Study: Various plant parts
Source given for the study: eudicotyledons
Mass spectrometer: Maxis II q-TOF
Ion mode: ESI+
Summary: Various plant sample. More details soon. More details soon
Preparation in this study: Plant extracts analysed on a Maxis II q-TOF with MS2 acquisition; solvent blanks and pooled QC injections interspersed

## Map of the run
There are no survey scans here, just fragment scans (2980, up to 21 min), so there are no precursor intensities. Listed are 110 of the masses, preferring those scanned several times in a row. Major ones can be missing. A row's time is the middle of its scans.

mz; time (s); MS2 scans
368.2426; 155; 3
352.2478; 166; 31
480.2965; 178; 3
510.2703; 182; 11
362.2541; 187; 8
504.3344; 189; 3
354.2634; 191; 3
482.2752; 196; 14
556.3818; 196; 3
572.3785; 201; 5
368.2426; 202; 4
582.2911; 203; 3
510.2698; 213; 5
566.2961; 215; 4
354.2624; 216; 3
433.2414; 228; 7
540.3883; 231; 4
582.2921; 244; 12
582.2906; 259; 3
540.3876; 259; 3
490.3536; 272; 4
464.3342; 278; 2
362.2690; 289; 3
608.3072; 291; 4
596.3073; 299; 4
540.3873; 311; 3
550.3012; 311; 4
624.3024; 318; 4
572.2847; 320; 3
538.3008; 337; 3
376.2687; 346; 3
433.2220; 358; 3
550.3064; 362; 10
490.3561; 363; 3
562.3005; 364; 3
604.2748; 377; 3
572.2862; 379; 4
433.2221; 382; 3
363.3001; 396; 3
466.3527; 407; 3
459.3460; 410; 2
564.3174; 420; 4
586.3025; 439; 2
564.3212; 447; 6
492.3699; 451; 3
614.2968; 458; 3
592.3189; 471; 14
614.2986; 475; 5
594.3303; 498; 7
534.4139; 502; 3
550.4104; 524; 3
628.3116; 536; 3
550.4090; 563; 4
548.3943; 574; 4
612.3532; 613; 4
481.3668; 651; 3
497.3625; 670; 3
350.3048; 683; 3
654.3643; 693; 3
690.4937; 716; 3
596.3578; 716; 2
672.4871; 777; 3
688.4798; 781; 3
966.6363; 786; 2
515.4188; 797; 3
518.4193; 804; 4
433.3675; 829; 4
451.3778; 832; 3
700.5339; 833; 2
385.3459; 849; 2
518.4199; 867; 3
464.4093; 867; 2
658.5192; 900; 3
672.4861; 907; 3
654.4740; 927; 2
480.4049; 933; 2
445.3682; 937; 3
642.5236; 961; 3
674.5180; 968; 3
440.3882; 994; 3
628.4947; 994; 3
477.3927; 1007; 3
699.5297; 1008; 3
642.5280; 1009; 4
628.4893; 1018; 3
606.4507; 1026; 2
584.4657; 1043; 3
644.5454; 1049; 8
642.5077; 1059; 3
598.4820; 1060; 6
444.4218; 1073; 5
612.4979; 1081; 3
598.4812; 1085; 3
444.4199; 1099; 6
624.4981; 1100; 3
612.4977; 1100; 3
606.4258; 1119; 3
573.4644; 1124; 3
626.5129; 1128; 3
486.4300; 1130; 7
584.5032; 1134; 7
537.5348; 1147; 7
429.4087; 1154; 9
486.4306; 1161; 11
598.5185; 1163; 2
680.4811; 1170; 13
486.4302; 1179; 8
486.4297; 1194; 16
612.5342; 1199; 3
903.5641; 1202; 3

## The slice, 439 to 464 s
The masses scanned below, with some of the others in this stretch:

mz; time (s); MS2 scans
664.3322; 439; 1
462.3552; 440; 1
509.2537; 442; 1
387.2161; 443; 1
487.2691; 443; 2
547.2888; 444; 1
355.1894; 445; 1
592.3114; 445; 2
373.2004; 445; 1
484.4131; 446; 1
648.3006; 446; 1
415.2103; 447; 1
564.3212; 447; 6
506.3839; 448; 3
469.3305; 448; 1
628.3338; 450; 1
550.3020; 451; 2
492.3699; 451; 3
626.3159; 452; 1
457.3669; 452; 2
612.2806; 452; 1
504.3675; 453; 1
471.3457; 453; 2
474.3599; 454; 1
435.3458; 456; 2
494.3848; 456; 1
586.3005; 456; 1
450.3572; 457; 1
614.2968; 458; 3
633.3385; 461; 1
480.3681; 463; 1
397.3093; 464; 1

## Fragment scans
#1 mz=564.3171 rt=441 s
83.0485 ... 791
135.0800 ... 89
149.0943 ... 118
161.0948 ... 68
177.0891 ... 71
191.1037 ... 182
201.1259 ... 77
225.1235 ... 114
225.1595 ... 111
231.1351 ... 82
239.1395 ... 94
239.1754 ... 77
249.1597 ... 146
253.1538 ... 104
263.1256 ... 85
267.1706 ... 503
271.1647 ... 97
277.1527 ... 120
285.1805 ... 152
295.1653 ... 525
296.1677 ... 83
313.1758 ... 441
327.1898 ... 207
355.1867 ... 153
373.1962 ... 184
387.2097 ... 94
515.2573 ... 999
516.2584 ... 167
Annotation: Best ion formula, uncertain: C30H46NO9+.
Peak assignments: 83.0485: C5H7O+; 135.0800: C9H11O+; 149.0943: C10H13O+; 161.0948: C11H13O+; 177.0891: C11H13O2+; 201.1259: C14H17O+; 231.1351: C15H19O2+; 263.1256: C15H19O4+; 295.1653: C20H23O2+; 313.1758: C20H25O3+; 355.1867: C22H27O4+; 373.1962: C22H29O5+; 515.2573: C29H39O8+

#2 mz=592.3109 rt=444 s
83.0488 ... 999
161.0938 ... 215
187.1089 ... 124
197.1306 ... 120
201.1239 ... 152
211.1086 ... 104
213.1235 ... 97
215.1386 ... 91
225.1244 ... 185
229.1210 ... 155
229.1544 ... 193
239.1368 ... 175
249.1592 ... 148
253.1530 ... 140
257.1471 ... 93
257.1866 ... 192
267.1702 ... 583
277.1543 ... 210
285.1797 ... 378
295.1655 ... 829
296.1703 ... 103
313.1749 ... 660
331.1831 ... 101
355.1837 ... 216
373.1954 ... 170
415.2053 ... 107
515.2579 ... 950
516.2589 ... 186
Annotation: Ion formula C31H46NO10+; adduct and structure open.
Peak assignments: 83.0488: C5H7O+; 197.1306: C15H17+; 225.1244: C16H17O+; 229.1210: C15H17O2+; 257.1866: C18H25O+; 295.1655: C20H23O2+; 515.2579: C29H39O8+ (loss of C2H7NO2)

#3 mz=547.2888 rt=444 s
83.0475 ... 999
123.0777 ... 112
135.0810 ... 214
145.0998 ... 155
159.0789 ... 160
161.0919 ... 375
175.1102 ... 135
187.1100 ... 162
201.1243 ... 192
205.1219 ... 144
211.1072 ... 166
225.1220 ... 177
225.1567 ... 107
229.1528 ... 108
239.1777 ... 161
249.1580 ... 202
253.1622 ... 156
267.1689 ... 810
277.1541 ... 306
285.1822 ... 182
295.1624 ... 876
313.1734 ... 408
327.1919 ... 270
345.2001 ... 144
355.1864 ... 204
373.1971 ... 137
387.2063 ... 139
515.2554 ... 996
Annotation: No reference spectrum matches. Formula: undetermined.

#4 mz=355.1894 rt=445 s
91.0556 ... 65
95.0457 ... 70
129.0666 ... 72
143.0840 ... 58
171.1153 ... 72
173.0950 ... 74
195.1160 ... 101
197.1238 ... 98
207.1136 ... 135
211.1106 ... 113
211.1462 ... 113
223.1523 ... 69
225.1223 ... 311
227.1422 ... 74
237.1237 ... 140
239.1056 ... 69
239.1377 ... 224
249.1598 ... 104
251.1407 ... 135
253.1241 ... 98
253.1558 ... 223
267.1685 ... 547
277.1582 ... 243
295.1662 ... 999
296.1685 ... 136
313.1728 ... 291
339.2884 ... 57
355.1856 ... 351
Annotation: Best ion formula, uncertain: C22H27O4+.
Peak assignments: 91.0556: C7H7+; 143.0840: C11H11+; 171.1153: C13H15+; 173.0950: C12H13O+; 195.1160: C15H15+; 211.1106: C15H15O+; 211.1462: C16H19+; 227.1422: C16H19O+; 239.1056: C16H15O2+; 251.1407: C18H19O+; 253.1241: C17H17O2+; 253.1558: C18H21O+; 277.1582: C20H21O+ (loss of C2H6O3); 295.1662: C20H23O2+ (loss of C2H4O2); 355.1856: precursor

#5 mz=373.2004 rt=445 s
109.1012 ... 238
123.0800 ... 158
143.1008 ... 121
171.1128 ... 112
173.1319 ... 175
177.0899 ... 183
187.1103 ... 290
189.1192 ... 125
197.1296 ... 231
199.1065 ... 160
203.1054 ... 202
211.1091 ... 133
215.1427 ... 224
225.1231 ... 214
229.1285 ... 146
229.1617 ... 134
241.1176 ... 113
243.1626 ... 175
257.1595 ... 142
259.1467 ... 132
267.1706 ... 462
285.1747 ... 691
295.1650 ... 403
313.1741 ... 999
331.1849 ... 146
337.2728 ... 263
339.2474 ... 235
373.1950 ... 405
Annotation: Ion formula C22H29O5+; adduct and structure open. A better scan would help confirm this. Some main peaks are unassigned, so the spectrum may be mixed.

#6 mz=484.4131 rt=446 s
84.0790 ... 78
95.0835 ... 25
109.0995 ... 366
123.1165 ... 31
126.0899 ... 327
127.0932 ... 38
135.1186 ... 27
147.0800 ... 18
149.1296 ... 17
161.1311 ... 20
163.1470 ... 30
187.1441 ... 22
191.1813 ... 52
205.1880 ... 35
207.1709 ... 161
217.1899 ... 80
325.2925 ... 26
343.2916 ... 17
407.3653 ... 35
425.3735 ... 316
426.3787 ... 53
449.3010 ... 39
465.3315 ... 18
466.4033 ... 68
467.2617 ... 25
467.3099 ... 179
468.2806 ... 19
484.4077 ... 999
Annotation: C32H54NO2+; most likely C32H53NO2 as [M+H]+. No structure assigned.
Peak assignments: 84.0790: C5H10N+; 95.0835: C7H11+; 109.0995: C8H13+; 126.0899: C7H12NO+; 147.0800: C10H11O+; 407.3653: C30H47+ (loss of C2H7NO2); 425.3735: C30H49O+ (loss of C2H5NO); 466.4033: C32H52NO+ (loss of H2O)

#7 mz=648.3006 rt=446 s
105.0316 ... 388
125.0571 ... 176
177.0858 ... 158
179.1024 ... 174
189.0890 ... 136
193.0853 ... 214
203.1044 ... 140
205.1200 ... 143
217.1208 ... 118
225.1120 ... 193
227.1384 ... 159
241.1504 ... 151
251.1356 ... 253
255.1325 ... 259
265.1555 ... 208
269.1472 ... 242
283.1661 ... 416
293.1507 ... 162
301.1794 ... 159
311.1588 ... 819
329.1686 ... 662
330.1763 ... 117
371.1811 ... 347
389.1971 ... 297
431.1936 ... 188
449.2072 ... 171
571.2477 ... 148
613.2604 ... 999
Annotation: Best ion formula, uncertain: C33H46NO12+.
Peak assignments: 105.0316: C7H5O+; 189.0890: C12H13O2+; 193.0853: C11H13O3+; 203.1044: C13H15O2+; 205.1200: C13H17O2+; 217.1208: C14H17O2+; 225.1120: C12H17O4+; 265.1555: C19H21O+; 283.1661: C19H23O2+; 293.1507: C20H21O2+; 301.1794: C19H25O3+; 330.1763: C12H28NO9+; 371.1811: C22H27O5+; 571.2477: C31H39O10+ (loss of C2H7NO2); 613.2604: C33H41O11+ (loss of H2O + NH3)

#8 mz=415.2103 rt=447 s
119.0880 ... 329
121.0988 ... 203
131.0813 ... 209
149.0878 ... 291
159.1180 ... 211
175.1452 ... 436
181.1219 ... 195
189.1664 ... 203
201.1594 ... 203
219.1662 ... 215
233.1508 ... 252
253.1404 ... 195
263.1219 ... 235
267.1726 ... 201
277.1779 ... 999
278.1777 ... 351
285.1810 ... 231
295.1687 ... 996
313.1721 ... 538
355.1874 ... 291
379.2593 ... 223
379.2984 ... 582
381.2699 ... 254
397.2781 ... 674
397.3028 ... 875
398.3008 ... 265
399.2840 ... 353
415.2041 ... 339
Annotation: Best ion formula, uncertain: C24H31O6+.

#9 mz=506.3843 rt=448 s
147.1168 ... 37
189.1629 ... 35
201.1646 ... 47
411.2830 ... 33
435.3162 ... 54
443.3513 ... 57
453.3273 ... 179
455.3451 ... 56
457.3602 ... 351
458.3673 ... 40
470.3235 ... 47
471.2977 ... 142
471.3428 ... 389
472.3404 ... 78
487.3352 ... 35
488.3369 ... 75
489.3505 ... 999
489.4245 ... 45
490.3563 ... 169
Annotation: Best ion formula, uncertain: C30H52NO5+. A better scan would help confirm this.

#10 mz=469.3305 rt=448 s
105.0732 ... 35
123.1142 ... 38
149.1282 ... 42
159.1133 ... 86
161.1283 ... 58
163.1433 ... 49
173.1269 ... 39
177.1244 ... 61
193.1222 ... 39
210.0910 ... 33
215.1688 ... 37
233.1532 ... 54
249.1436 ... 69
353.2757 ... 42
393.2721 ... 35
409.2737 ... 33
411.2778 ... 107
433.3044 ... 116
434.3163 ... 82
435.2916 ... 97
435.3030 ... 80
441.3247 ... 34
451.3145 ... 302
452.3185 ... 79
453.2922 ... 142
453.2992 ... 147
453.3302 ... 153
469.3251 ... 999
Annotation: Ion formula C30H45O4+; adduct and structure open. A better scan would help confirm this.

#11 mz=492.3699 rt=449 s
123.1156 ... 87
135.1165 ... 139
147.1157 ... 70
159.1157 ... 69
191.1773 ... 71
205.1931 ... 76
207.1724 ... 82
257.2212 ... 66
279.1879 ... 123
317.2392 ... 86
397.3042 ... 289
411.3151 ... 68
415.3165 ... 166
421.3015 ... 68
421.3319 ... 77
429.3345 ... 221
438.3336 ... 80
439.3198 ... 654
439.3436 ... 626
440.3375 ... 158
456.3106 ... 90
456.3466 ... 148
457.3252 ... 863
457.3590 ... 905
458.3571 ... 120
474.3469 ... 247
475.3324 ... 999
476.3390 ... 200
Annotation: Best ion formula, uncertain: C29H50NO5+. A better scan would help confirm this.
Peak assignments: 147.1157: C11H15+; 159.1157: C12H15+; 205.1931: C15H25+; 207.1724: C14H23O+; 415.3165: C27H43O3+ (loss of C2H7NO2); 421.3319: C26H45O4+ (loss of C3H5NO); 429.3345: C28H45O3+ (loss of CH5NO2); 438.3336: C29H44NO2+ (loss of 3 H2O); 439.3198: C29H43O3+ (loss of 2 H2O + NH3); 440.3375: C25H46NO5+ (loss of C4H4); 456.3466: C29H46NO3+ (loss of 2 H2O); 457.3252: C29H45O4+ (loss of H2O + NH3); 476.3390: C28H46NO5+ (loss of CH4)

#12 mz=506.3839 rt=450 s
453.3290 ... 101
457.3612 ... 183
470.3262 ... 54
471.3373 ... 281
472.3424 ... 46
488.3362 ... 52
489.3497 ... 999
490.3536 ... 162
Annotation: C30H52NO5+; most likely C30H48O5 as [M+NH4]+. No structure assigned.

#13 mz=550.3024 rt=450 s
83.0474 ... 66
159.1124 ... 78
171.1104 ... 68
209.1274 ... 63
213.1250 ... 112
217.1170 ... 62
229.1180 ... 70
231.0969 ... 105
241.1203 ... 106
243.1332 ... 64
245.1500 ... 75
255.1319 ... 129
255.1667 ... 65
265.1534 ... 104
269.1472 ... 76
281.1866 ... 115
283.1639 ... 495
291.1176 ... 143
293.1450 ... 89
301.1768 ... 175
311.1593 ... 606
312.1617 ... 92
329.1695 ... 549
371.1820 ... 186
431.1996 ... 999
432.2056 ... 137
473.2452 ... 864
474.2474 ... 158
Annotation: Ion formula C29H44NO9+; adduct and structure open. Class: Prenol lipids.
Peak assignments: 83.0474: C5H7O+; 213.1250: C15H17O+; 241.1203: C16H17O2+; 281.1866: C20H25O+; 291.1176: C23H15+; 301.1768: C19H25O3+; 371.1820: C22H27O5+

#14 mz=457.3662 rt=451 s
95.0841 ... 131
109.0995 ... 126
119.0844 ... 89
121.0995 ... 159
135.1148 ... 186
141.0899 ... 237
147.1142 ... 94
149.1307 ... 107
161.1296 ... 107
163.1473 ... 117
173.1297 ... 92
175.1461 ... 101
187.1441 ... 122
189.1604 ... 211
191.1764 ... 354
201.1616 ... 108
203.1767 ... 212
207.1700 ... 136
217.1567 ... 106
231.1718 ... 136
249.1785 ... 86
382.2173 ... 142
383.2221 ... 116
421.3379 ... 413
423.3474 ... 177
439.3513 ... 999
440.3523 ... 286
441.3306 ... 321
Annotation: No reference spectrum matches. Ranked ion formulas (unconfirmed): C25H49N2O5+, score 0.09. Precursor loses H2O to 439.3513.

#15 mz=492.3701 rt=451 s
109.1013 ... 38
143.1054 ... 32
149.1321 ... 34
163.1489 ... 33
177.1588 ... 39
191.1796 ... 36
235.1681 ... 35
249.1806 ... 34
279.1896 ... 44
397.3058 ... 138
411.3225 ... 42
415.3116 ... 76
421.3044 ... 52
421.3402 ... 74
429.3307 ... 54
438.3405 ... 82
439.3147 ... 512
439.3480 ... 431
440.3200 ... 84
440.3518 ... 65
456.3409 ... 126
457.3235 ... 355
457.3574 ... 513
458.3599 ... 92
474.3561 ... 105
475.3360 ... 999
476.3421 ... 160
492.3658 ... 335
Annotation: Best ion formula, uncertain: C29H50NO5+. Another ion of the same compound would help confirm this.
Peak assignments: 397.3058: C27H41O2+; 411.3225: C28H43O2+; 421.3044: C29H41O2+; 429.3307: C28H45O3+ (loss of CH5NO2); 438.3405: C29H44NO2+ (loss of 3 H2O); 439.3147: C29H43O3+ (loss of 2 H2O + NH3); 456.3409: C29H46NO3+ (loss of 2 H2O); 474.3561: C29H48NO4+ (loss of H2O); 475.3360: C29H47O5+ (loss of NH3); 492.3658: precursor

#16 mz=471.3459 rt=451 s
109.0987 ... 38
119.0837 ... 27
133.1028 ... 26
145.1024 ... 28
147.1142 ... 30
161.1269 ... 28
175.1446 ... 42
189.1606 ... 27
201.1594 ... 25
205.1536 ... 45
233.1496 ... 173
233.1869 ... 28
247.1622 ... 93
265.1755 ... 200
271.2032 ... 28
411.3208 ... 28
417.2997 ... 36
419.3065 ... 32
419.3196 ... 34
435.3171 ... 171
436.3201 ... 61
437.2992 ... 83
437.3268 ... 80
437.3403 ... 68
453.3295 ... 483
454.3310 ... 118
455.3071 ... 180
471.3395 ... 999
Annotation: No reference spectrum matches. Ranked ion formulas (unconfirmed): C25H47N2O6+, score 0.22.

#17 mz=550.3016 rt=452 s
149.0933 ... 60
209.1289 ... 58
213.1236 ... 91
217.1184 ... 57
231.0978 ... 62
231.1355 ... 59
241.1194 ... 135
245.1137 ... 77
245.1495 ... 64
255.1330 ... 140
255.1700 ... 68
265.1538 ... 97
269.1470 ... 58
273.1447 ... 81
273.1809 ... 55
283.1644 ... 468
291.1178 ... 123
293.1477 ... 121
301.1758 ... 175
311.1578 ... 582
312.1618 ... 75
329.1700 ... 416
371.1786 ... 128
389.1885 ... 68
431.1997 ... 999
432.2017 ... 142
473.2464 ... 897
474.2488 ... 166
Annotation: Ion formula C29H44NO9+; adduct and structure open.

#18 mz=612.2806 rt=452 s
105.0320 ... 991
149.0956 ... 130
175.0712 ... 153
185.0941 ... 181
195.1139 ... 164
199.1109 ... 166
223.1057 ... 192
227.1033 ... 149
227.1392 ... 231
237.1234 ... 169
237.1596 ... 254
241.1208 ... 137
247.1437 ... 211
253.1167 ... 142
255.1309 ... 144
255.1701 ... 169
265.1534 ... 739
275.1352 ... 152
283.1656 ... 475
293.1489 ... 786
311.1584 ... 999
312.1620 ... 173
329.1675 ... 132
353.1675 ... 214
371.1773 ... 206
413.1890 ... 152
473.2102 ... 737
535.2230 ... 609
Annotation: Ion formula C33H42NO10+; adduct and structure open.
Peak assignments: 105.0320: C7H5O+; 149.0956: C10H13O+; 185.0941: C13H13O+; 199.1109: C14H15O+; 241.1208: C16H17O2+; 283.1656: C19H23O2+

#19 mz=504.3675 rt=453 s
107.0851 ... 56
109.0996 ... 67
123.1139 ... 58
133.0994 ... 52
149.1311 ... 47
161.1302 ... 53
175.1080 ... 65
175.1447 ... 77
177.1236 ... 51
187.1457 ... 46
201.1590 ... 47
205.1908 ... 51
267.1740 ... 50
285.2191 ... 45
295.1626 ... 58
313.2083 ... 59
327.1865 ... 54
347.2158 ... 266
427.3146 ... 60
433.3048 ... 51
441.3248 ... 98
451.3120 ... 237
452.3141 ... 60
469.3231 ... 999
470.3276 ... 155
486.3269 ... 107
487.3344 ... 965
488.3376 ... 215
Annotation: Ion formula C30H50NO5+; adduct and structure open. A better scan would help confirm this.

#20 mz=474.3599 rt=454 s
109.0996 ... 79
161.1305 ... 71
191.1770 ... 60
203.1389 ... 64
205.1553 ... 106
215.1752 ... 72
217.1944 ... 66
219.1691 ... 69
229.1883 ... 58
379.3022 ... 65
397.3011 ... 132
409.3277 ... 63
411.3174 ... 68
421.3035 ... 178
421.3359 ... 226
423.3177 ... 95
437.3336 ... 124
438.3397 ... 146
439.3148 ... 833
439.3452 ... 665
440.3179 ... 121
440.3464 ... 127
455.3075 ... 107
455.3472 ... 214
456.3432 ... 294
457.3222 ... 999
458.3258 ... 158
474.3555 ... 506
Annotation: Best ion formula, uncertain: C29H48NO4+.
Peak assignments: 109.0996: C8H13+; 217.1944: C16H25+; 379.3022: C27H39O+; 409.3277: C25H45O4+ (loss of C4H3N); 438.3397: C29H44NO2+ (loss of 2 H2O); 439.3148: C29H43O3+ (loss of H2O + NH3); 456.3432: C29H46NO3+ (loss of H2O); 474.3555: precursor

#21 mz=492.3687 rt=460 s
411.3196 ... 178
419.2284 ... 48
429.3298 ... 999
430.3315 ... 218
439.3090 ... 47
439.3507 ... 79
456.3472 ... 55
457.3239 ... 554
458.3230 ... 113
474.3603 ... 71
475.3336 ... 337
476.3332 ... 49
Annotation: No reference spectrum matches. Formula: undetermined.

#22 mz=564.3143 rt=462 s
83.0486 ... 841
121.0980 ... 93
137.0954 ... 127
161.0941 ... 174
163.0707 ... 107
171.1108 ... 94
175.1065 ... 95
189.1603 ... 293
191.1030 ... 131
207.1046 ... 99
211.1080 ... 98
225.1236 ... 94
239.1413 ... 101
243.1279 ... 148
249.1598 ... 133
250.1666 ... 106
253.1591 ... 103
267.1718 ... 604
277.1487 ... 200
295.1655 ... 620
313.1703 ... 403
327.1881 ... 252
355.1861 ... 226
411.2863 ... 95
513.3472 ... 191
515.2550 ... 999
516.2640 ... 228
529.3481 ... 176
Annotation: Best ion formula, uncertain: C30H46NO9+.
Peak assignments: 83.0486: C5H7O+; 137.0954: C9H13O+; 161.0941: C11H13O+; 239.1413: C17H19O+; 250.1666: C11H24NO5+; 253.1591: C18H21O+; 267.1718: C19H23O+; 295.1655: C20H23O2+; 355.1861: C22H27O4+; 411.2863: C27H39O3+; 516.2640: C28H38NO8+

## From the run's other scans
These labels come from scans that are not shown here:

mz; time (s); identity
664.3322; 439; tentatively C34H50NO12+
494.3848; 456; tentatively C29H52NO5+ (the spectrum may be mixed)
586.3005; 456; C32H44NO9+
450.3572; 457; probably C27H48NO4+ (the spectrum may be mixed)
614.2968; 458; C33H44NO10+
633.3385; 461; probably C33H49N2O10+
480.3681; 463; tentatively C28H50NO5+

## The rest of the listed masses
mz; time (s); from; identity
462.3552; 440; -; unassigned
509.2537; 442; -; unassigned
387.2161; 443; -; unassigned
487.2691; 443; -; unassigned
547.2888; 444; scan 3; unassigned
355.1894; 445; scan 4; tentatively C22H27O4+
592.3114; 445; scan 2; C31H46NO10+
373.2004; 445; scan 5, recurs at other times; probably C22H29O5+ (the spectrum may be mixed) (perhaps background, or a peak's tail)
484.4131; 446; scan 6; probably C32H53NO2 [M+H]+
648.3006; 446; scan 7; tentatively C33H46NO12+
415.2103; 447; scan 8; tentatively C24H31O6+
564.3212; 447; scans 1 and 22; tentatively C30H46NO9+
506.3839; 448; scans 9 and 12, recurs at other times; probably C30H48O5 [M+NH4]+ (perhaps background, or a peak's tail)
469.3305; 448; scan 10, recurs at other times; probably C30H45O4+ (perhaps background, or a peak's tail)
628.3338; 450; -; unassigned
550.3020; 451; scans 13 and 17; C29H44NO9+
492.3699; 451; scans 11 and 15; tentatively C29H50NO5+
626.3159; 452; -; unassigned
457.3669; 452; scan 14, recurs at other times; unassigned (perhaps background, or a peak's tail)
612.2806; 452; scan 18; C33H42NO10+
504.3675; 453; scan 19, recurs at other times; probably C30H50NO5+ (perhaps background, or a peak's tail)
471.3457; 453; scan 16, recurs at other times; unassigned (perhaps background, or a peak's tail)
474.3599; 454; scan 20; tentatively C29H48NO4+
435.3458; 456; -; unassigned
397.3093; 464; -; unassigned